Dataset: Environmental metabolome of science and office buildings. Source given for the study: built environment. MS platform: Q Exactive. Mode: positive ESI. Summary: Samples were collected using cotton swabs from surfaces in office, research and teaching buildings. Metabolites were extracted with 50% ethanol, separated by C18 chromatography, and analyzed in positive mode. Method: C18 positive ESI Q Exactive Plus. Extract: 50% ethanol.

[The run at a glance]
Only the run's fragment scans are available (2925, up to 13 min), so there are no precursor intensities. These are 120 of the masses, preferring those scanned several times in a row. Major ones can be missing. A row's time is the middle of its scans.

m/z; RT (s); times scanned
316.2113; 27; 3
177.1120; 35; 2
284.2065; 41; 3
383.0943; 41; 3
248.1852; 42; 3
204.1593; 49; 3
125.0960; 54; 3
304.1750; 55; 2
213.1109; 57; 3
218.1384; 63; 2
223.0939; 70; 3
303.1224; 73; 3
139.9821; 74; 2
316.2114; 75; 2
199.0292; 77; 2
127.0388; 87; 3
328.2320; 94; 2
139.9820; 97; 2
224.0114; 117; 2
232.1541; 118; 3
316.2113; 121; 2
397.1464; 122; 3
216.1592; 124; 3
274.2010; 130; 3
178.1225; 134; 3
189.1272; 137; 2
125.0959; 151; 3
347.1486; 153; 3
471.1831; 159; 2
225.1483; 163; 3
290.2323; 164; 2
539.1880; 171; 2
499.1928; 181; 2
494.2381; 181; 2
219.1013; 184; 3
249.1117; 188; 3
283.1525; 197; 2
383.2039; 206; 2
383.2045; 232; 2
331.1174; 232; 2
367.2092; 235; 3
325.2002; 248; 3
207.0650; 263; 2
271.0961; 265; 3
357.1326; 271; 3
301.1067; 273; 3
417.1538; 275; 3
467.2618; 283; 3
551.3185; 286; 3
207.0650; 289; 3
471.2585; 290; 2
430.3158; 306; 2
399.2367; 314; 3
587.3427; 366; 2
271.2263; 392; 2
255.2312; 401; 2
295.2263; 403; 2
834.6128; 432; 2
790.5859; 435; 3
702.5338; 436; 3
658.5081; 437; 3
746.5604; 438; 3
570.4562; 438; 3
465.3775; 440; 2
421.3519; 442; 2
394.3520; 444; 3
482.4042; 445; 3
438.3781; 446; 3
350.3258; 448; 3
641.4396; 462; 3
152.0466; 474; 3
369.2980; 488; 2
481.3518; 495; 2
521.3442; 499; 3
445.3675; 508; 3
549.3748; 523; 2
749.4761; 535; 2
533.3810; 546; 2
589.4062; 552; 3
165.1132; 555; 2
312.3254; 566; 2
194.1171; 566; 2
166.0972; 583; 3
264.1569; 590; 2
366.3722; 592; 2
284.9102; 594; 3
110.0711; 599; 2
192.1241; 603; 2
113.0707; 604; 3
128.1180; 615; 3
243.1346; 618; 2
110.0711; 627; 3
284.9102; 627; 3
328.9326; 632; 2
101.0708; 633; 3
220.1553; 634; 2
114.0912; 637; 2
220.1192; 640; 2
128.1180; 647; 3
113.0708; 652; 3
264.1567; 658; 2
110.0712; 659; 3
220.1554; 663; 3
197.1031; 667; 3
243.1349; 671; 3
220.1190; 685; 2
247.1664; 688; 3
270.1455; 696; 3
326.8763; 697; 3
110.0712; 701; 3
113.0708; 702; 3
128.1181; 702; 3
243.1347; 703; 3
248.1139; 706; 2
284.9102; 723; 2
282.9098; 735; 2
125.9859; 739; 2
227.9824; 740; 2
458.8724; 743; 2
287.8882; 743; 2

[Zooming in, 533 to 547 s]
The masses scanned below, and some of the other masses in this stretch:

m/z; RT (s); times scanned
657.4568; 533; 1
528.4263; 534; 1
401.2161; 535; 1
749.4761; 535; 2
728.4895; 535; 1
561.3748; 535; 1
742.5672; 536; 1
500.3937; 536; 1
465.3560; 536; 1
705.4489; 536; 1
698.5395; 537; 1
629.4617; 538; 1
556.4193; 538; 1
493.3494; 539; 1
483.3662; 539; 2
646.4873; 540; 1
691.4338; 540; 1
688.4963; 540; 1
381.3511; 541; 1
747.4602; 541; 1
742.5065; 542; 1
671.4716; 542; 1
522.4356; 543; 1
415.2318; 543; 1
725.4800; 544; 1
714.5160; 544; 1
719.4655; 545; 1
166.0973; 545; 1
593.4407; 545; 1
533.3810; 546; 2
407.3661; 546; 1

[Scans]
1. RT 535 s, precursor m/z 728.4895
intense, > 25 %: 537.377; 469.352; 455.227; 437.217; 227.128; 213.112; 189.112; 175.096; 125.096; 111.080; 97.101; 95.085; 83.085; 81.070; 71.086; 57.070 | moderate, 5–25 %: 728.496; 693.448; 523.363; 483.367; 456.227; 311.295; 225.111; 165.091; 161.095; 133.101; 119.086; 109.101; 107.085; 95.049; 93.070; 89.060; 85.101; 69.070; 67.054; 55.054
By mass alone: 165.091 C10H13O2+, 133.101 C10H13+, 119.086 C9H11+, 111.080 C7H11O+, 109.101 C8H13+, 107.085 C8H11+, 97.101 C7H13+, 95.085 C7H11+, 95.049 C6H7O+, 93.070 C7H9+, 89.060 C4H9O2+, 85.101 C6H13+, 83.085 C6H11+, 81.070 C6H9+, 71.086 C5H11+, 69.070 C5H9+, 67.054 C5H7+, 57.070 C4H9+, 55.054 C4H7+. Possible markers: 89.060 (polyethylene glycol unit). No formula scored well. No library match.

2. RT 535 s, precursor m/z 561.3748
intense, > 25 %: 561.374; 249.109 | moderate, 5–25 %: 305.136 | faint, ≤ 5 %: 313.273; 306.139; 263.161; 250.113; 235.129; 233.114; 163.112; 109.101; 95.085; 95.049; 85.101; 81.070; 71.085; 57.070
Best ion formula, uncertain: C31H54NaO7+. (p = 0.69).
Assigned peaks: 561.374: C31H54NaO7+ (precursor); 313.273: C19H37O3+; 305.136: C15H22NaO5+; 249.109: C12H18NaO4+; 233.114: C12H18NaO3+; 95.085: C7H11+; 57.070: C4H9+

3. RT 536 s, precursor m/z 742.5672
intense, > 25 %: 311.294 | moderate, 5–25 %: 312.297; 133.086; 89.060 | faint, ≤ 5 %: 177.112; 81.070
[M+NH4]+ of C38H76O12; a weak lead is CCCCCCCCCCCCCCCCCC(=O)OCCOCCOCCOCCOCCOCCOCCOCCOCCOCCO or something close to it. (p = 0.68). Likely class: Fatty Acyls.
Assigned peaks: 311.294: C20H39O2+; 133.086: C6H13O3+; 89.060: C4H9O2+

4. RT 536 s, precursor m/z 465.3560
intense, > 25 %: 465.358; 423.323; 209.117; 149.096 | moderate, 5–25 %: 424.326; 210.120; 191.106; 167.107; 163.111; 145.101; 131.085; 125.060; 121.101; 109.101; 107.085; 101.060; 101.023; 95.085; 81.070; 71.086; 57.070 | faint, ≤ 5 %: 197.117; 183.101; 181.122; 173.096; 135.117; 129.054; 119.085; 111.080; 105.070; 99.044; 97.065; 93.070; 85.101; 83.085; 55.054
By mass alone: 167.107 C10H15O2+, 163.111 C11H15O+, 149.096 C10H13O+, 145.101 C11H13+, 131.085 C10H11+, 125.060 C7H9O2+, 109.101 C8H13+, 107.085 C8H11+, 101.060 C5H9O2+, 101.023 C4H5O3+, 95.085 C7H11+, 81.070 C6H9+, 71.086 C5H11+, 57.070 C4H9+. Candidate ion formulas, none certain: C28H49O5+ 0.41. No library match.

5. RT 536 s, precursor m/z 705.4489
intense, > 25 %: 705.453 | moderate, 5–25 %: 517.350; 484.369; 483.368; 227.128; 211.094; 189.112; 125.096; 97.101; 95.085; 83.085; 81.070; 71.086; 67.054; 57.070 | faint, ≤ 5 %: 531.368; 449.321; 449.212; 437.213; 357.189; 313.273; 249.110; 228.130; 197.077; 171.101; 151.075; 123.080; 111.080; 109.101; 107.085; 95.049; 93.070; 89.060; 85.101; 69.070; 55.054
By mass alone: 151.075 C9H11O2+, 123.080 C8H11O+, 111.080 C7H11O+, 109.101 C8H13+, 107.085 C8H11+, 97.101 C7H13+, 95.085 C7H11+, 95.049 C6H7O+, 93.070 C7H9+, 89.060 C4H9O2+, 85.101 C6H13+, 83.085 C6H11+, 81.070 C6H9+, 71.086 C5H11+, 69.070 C5H9+, 67.054 C5H7+, 57.070 C4H9+, 55.054 C4H7+. Possible markers: 89.060 (polyethylene glycol unit). No formula scored well. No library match.

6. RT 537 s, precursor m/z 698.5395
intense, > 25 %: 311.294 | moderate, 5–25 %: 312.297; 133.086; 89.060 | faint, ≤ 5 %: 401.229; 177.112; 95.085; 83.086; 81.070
Likely CCCCCCCCCCCCCCCCCC(=O)OCCOCCOCCOCCOCCOCCOCCOCCOCCO or a close isomer (C36H72O11, [M+NH4]+). (p = 0.74). Likely class: Fatty Acyls.
Assigned peaks: 311.294: C20H39O2+; 133.086: C6H13O3+; 89.060: C4H9O2+

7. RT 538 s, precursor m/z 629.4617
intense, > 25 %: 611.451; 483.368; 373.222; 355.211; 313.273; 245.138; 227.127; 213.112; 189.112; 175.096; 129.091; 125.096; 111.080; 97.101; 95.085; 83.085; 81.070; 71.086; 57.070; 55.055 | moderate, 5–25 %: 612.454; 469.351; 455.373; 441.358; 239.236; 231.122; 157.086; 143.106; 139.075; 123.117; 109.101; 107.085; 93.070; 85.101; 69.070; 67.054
Best ion formula, uncertain: C35H65O9+.
Assigned peaks: 611.451: C35H63O8+; 483.368: C28H51O6+; 469.351: C27H49O6+; 455.373: C27H51O5+; 441.358: C26H49O5+; 373.222: C19H33O7+; 355.211: C19H31O6+; 313.273: C19H37O3+; 245.138: C12H21O5+; 239.236: C16H31O+; 231.122: C11H19O5+; 227.127: C12H19O4+; 213.112: C11H17O4+; 189.112: C9H17O4+; 175.096: C8H15O4+; 157.086: C8H13O3+; 143.106: C8H15O2+; 139.075: C8H11O2+; 129.091: C7H13O2+; 123.117: C9H15+; 111.080: C7H11O+; 109.101: C8H13+; 107.085: C8H11+; 97.101: C7H13+; 95.085: C7H11+; 93.070: C7H9+; 85.101: C6H13+; 83.085: C6H11+; 81.070: C6H9+; 71.086: C5H11+; 69.070: C5H9+; 67.054: C5H7+; 57.070: C4H9+; 55.055: C4H7+

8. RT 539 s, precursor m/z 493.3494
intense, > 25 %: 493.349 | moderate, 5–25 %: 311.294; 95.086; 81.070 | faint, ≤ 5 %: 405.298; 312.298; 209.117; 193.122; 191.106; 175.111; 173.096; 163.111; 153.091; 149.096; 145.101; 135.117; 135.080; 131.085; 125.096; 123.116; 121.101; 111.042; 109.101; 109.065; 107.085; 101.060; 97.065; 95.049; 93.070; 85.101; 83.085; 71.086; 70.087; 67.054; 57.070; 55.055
Best ion formula, uncertain: C27H50NaO6+. A better scan would help confirm this. (p = 0.81).
Assigned peaks: 493.349: C27H50NaO6+ (precursor); 311.294: C20H39O2+; 209.117: C12H17O3+; 193.122: C12H17O2+; 191.106: C12H15O2+; 175.111: C12H15O+; 173.096: C12H13O+; 163.111: C11H15O+; 153.091: C9H13O2+; 149.096: C10H13O+; 145.101: C11H13+; 135.117: C10H15+; 135.080: C9H11O+; 131.085: C10H11+; 123.116: C9H15+; 111.042: C4H8NaO2+; 109.101: C8H13+; 109.065: C7H9O+; 107.085: C8H11+; 101.060: C5H9O2+; 97.065: C6H9O+; 95.086: C7H11+; 95.049: C6H7O+; 93.070: C7H9+; 85.101: C6H13+; 83.085: C6H11+; 81.070: C6H9+; 71.086: C5H11+; 67.054: C5H7+; 57.070: C4H9+; 55.055: C4H7+

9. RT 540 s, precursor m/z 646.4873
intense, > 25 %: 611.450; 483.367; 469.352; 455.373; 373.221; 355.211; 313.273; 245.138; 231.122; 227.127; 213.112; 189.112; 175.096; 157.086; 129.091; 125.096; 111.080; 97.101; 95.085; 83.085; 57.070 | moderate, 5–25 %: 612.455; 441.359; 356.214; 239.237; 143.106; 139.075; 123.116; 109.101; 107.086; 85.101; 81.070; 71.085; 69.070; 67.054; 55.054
Best ion formula, uncertain: C35H68NO9+.
Assigned peaks: 611.450: C35H63O8+; 483.367: C28H51O6+; 469.352: C27H49O6+; 455.373: C27H51O5+; 373.221: C19H33O7+; 355.211: C19H31O6+; 313.273: C19H37O3+; 245.138: C12H21O5+; 239.237: C16H31O+; 231.122: C11H19O5+; 227.127: C12H19O4+; 213.112: C11H17O4+; 189.112: C9H17O4+; 175.096: C8H15O4+; 157.086: C8H13O3+; 143.106: C8H15O2+; 139.075: C8H11O2+; 129.091: C7H13O2+; 123.116: C9H15+; 111.080: C7H11O+; 109.101: C8H13+; 107.086: C8H11+; 97.101: C7H13+; 95.085: C7H11+; 85.101: C6H13+; 83.085: C6H11+; 81.070: C6H9+; 71.085: C5H11+; 69.070: C5H9+; 67.054: C5H7+; 57.070: C4H9+; 55.054: C4H7+

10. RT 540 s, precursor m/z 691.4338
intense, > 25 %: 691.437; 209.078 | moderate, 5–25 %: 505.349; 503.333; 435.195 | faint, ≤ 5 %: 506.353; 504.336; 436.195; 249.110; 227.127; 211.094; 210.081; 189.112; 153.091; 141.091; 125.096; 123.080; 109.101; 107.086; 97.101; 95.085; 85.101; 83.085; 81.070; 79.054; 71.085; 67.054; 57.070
By mass alone: 123.080 C8H11O+, 97.101 C7H13+, 95.085 C7H11+, 81.070 C6H9+, 57.070 C4H9+. No formula scored well. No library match.

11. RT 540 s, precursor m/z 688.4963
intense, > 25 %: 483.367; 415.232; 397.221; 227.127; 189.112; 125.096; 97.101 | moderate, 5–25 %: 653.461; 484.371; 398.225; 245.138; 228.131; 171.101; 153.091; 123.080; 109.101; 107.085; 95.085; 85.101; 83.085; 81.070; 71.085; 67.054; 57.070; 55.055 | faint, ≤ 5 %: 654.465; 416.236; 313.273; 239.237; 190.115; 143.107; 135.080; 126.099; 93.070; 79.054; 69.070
Best ion formula, uncertain: C37H70NO10+.
Assigned peaks: 653.461: C37H65O9+; 483.367: C28H51O6+; 415.232: C21H35O8+; 313.273: C19H37O3+; 245.138: C12H21O5+; 227.127: C12H19O4+; 189.112: C9H17O4+; 171.101: C9H15O3+; 153.091: C9H13O2+; 135.080: C9H11O+; 123.080: C8H11O+; 109.101: C8H13+; 107.085: C8H11+; 97.101: C7H13+; 95.085: C7H11+; 85.101: C6H13+; 83.085: C6H11+; 81.070: C6H9+; 71.085: C5H11+; 67.054: C5H7+; 57.070: C4H9+; 55.055: C4H7+

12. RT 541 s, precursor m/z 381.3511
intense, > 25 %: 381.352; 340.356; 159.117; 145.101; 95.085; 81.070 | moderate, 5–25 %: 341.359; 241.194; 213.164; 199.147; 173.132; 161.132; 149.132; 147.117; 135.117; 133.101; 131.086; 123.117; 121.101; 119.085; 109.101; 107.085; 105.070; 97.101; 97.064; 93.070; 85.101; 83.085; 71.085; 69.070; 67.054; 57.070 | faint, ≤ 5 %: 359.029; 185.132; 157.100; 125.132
Likely formula C28H48O2 ([M+H-2H2O]+, ion C28H45+). (p = 0.81). Likely class: Steroids and steroid derivatives.
Assigned peaks: 381.352: C28H45+ (precursor); 241.194: C18H25+; 213.164: C16H21+; 199.147: C15H19+; 185.132: C14H17+; 173.132: C13H17+; 161.132: C12H17+; 159.117: C12H15+; 157.100: C12H13+; 149.132: C11H17+; 147.117: C11H15+; 145.101: C11H13+; 135.117: C10H15+; 133.101: C10H13+; 131.086: C10H11+; 123.117: C9H15+; 119.085: C9H11+; 109.101: C8H13+; 107.085: C8H11+; 105.070: C8H9+; 97.101: C7H13+; 95.085: C7H11+; 93.070: C7H9+; 85.101: C6H13+; 83.085: C6H11+; 81.070: C6H9+; 71.085: C5H11+; 69.070: C5H9+; 67.054: C5H7+; 57.070: C4H9+
Chance of each structure for C28H48O2 [M+H-2H2O]+: 10% CC(C)C(C)CCC(C)C1CCC2C3C(O)C=C4CC(O)CCC4(C)C3CCC12C; 90% other

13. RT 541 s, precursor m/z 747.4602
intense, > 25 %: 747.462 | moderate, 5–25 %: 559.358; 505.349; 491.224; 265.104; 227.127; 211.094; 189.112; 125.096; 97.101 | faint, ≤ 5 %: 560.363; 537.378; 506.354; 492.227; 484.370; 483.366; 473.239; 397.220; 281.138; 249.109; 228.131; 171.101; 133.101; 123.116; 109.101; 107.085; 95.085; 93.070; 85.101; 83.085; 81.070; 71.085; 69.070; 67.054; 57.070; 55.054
By mass alone: 171.101 C9H15O3+, 133.101 C10H13+, 109.101 C8H13+, 107.085 C8H11+, 97.101 C7H13+, 95.085 C7H11+, 93.070 C7H9+, 85.101 C6H13+, 83.085 C6H11+, 81.070 C6H9+, 71.085 C5H11+, 69.070 C5H9+, 67.054 C5H7+, 57.070 C4H9+, 55.054 C4H7+. No formula scored well. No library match.

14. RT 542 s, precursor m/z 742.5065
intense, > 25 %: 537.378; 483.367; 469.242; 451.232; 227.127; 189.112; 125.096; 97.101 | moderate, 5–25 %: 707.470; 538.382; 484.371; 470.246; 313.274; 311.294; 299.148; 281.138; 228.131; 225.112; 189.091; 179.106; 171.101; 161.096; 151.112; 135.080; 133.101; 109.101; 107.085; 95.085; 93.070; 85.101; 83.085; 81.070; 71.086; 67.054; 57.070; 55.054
Neutral losses: H2O + NH3 to 707.470. By mass alone: 171.101 C9H15O3+, 151.112 C10H15O+, 135.080 C9H11O+, 133.101 C10H13+, 109.101 C8H13+, 107.085 C8H11+, 97.101 C7H13+, 95.085 C7H11+, 93.070 C7H9+, 85.101 C6H13+, 83.085 C6H11+, 81.070 C6H9+, 71.086 C5H11+, 67.054 C5H7+, 57.070 C4H9+, 55.054 C4H7+. Candidate ion formulas, none certain: C40H72NO11+ 0.15. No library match.

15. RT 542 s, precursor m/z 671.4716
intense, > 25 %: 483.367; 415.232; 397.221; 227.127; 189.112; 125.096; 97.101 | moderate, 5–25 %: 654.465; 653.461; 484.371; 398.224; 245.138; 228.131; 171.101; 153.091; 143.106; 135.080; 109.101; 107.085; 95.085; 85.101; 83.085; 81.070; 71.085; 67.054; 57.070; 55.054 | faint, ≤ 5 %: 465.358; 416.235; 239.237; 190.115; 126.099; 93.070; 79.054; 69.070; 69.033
Best ion formula, uncertain: C37H67O10+.
Assigned peaks: 653.461: C37H65O9+; 483.367: C28H51O6+; 415.232: C21H35O8+; 397.221: C21H33O7+; 245.138: C12H21O5+; 227.127: C12H19O4+; 189.112: C9H17O4+; 171.101: C9H15O3+; 153.091: C9H13O2+; 143.106: C8H15O2+; 135.080: C9H11O+; 109.101: C8H13+; 107.085: C8H11+; 97.101: C7H13+; 95.085: C7H11+; 85.101: C6H13+; 83.085: C6H11+; 81.070: C6H9+; 71.085: C5H11+; 67.054: C5H7+; 57.070: C4H9+; 55.054: C4H7+

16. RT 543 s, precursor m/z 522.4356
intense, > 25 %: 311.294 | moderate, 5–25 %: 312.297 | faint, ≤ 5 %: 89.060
Ion formula C28H60NO7+; adduct and structure open. Much of the strong signal is not assigned to this ion.

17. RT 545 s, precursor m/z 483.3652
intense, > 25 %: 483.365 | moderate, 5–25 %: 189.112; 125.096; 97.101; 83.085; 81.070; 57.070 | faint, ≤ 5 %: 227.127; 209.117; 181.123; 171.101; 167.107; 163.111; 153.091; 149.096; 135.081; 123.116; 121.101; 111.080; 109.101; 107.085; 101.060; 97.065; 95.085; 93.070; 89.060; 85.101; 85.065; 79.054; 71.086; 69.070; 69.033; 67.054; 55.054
Likely formula C26H52O6 ([M+Na]+, ion C26H52NaO6+). (p = 0.88). Likely class: Fatty Acyls. This ion alone may not settle the call.
Assigned peaks: 483.365: C26H52NaO6+ (precursor); 227.127: C12H19O4+; 209.117: C12H17O3+; 189.112: C9H17O4+; 181.123: C11H17O2+; 171.101: C9H15O3+; 167.107: C10H15O2+; 163.111: C11H15O+; 153.091: C9H13O2+; 149.096: C10H13O+; 135.081: C9H11O+; 123.116: C9H15+; 111.080: C7H11O+; 109.101: C8H13+; 107.085: C8H11+; 101.060: C5H9O2+; 97.101: C7H13+; 97.065: C6H9O+; 95.085: C7H11+; 93.070: C7H9+; 85.101: C6H13+; 85.065: C5H9O+; 83.085: C6H11+; 81.070: C6H9+; 79.054: C6H7+; 71.086: C5H11+; 69.070: C5H9+; 69.033: C4H5O+; 67.054: C5H7+; 57.070: C4H9+; 55.054: C4H7+

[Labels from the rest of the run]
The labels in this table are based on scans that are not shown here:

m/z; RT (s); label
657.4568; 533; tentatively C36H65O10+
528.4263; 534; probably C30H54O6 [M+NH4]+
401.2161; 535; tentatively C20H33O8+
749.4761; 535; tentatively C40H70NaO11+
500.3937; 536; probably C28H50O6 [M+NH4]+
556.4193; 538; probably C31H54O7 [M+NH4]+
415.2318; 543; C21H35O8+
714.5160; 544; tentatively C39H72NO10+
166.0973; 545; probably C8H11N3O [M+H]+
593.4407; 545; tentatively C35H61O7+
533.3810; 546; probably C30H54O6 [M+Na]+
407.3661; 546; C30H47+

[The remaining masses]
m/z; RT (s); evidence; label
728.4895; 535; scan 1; unknown
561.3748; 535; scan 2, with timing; probably [M+Na]+ of the molecule that gives 556.4193 (C31H54O7)
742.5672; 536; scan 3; tentatively CCCCCCCCCCCCCCCCCC(=O)OCCOCCOCCOCCOCCOCCOCCOCCOCCOCCO or an isomer, C38H76O12 [M+NH4]+, usually a lab contaminant
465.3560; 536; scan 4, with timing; probably [M+H-H2O]+ of the molecule that gives 500.3937 (C28H50O6)
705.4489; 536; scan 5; unknown
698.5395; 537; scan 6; likely CCCCCCCCCCCCCCCCCC(=O)OCCOCCOCCOCCOCCOCCOCCOCCOCCO or an isomer, C36H72O11 [M+NH4]+, usually a lab contaminant
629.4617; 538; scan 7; tentatively C35H65O9+
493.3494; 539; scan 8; tentatively C27H50NaO6+
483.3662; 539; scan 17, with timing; probably C26H52O6 [M+Na]+, though it may just be [M+H]+ of the molecule that gives 500.3937 (C28H50O6)
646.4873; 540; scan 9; tentatively C35H68NO9+
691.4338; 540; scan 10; unknown
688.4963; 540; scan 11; tentatively C37H70NO10+
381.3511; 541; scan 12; probably C28H48O2 [M+H-2H2O]+
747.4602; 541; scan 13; unknown
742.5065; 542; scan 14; unknown
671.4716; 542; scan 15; tentatively C37H67O10+
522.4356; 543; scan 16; probably C28H60NO7+ (the spectrum may be mixed)
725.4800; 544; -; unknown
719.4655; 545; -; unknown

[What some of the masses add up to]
- At 536 s, 2 masses probably come from one molecule, C28H50O6: 500.3937 [M+NH4]+ and 465.3560 [M+H-H2O]+.
- At 538 s, 2 masses probably come from one molecule, C31H54O7: 556.4193 [M+NH4]+ and 561.3748 [M+Na]+.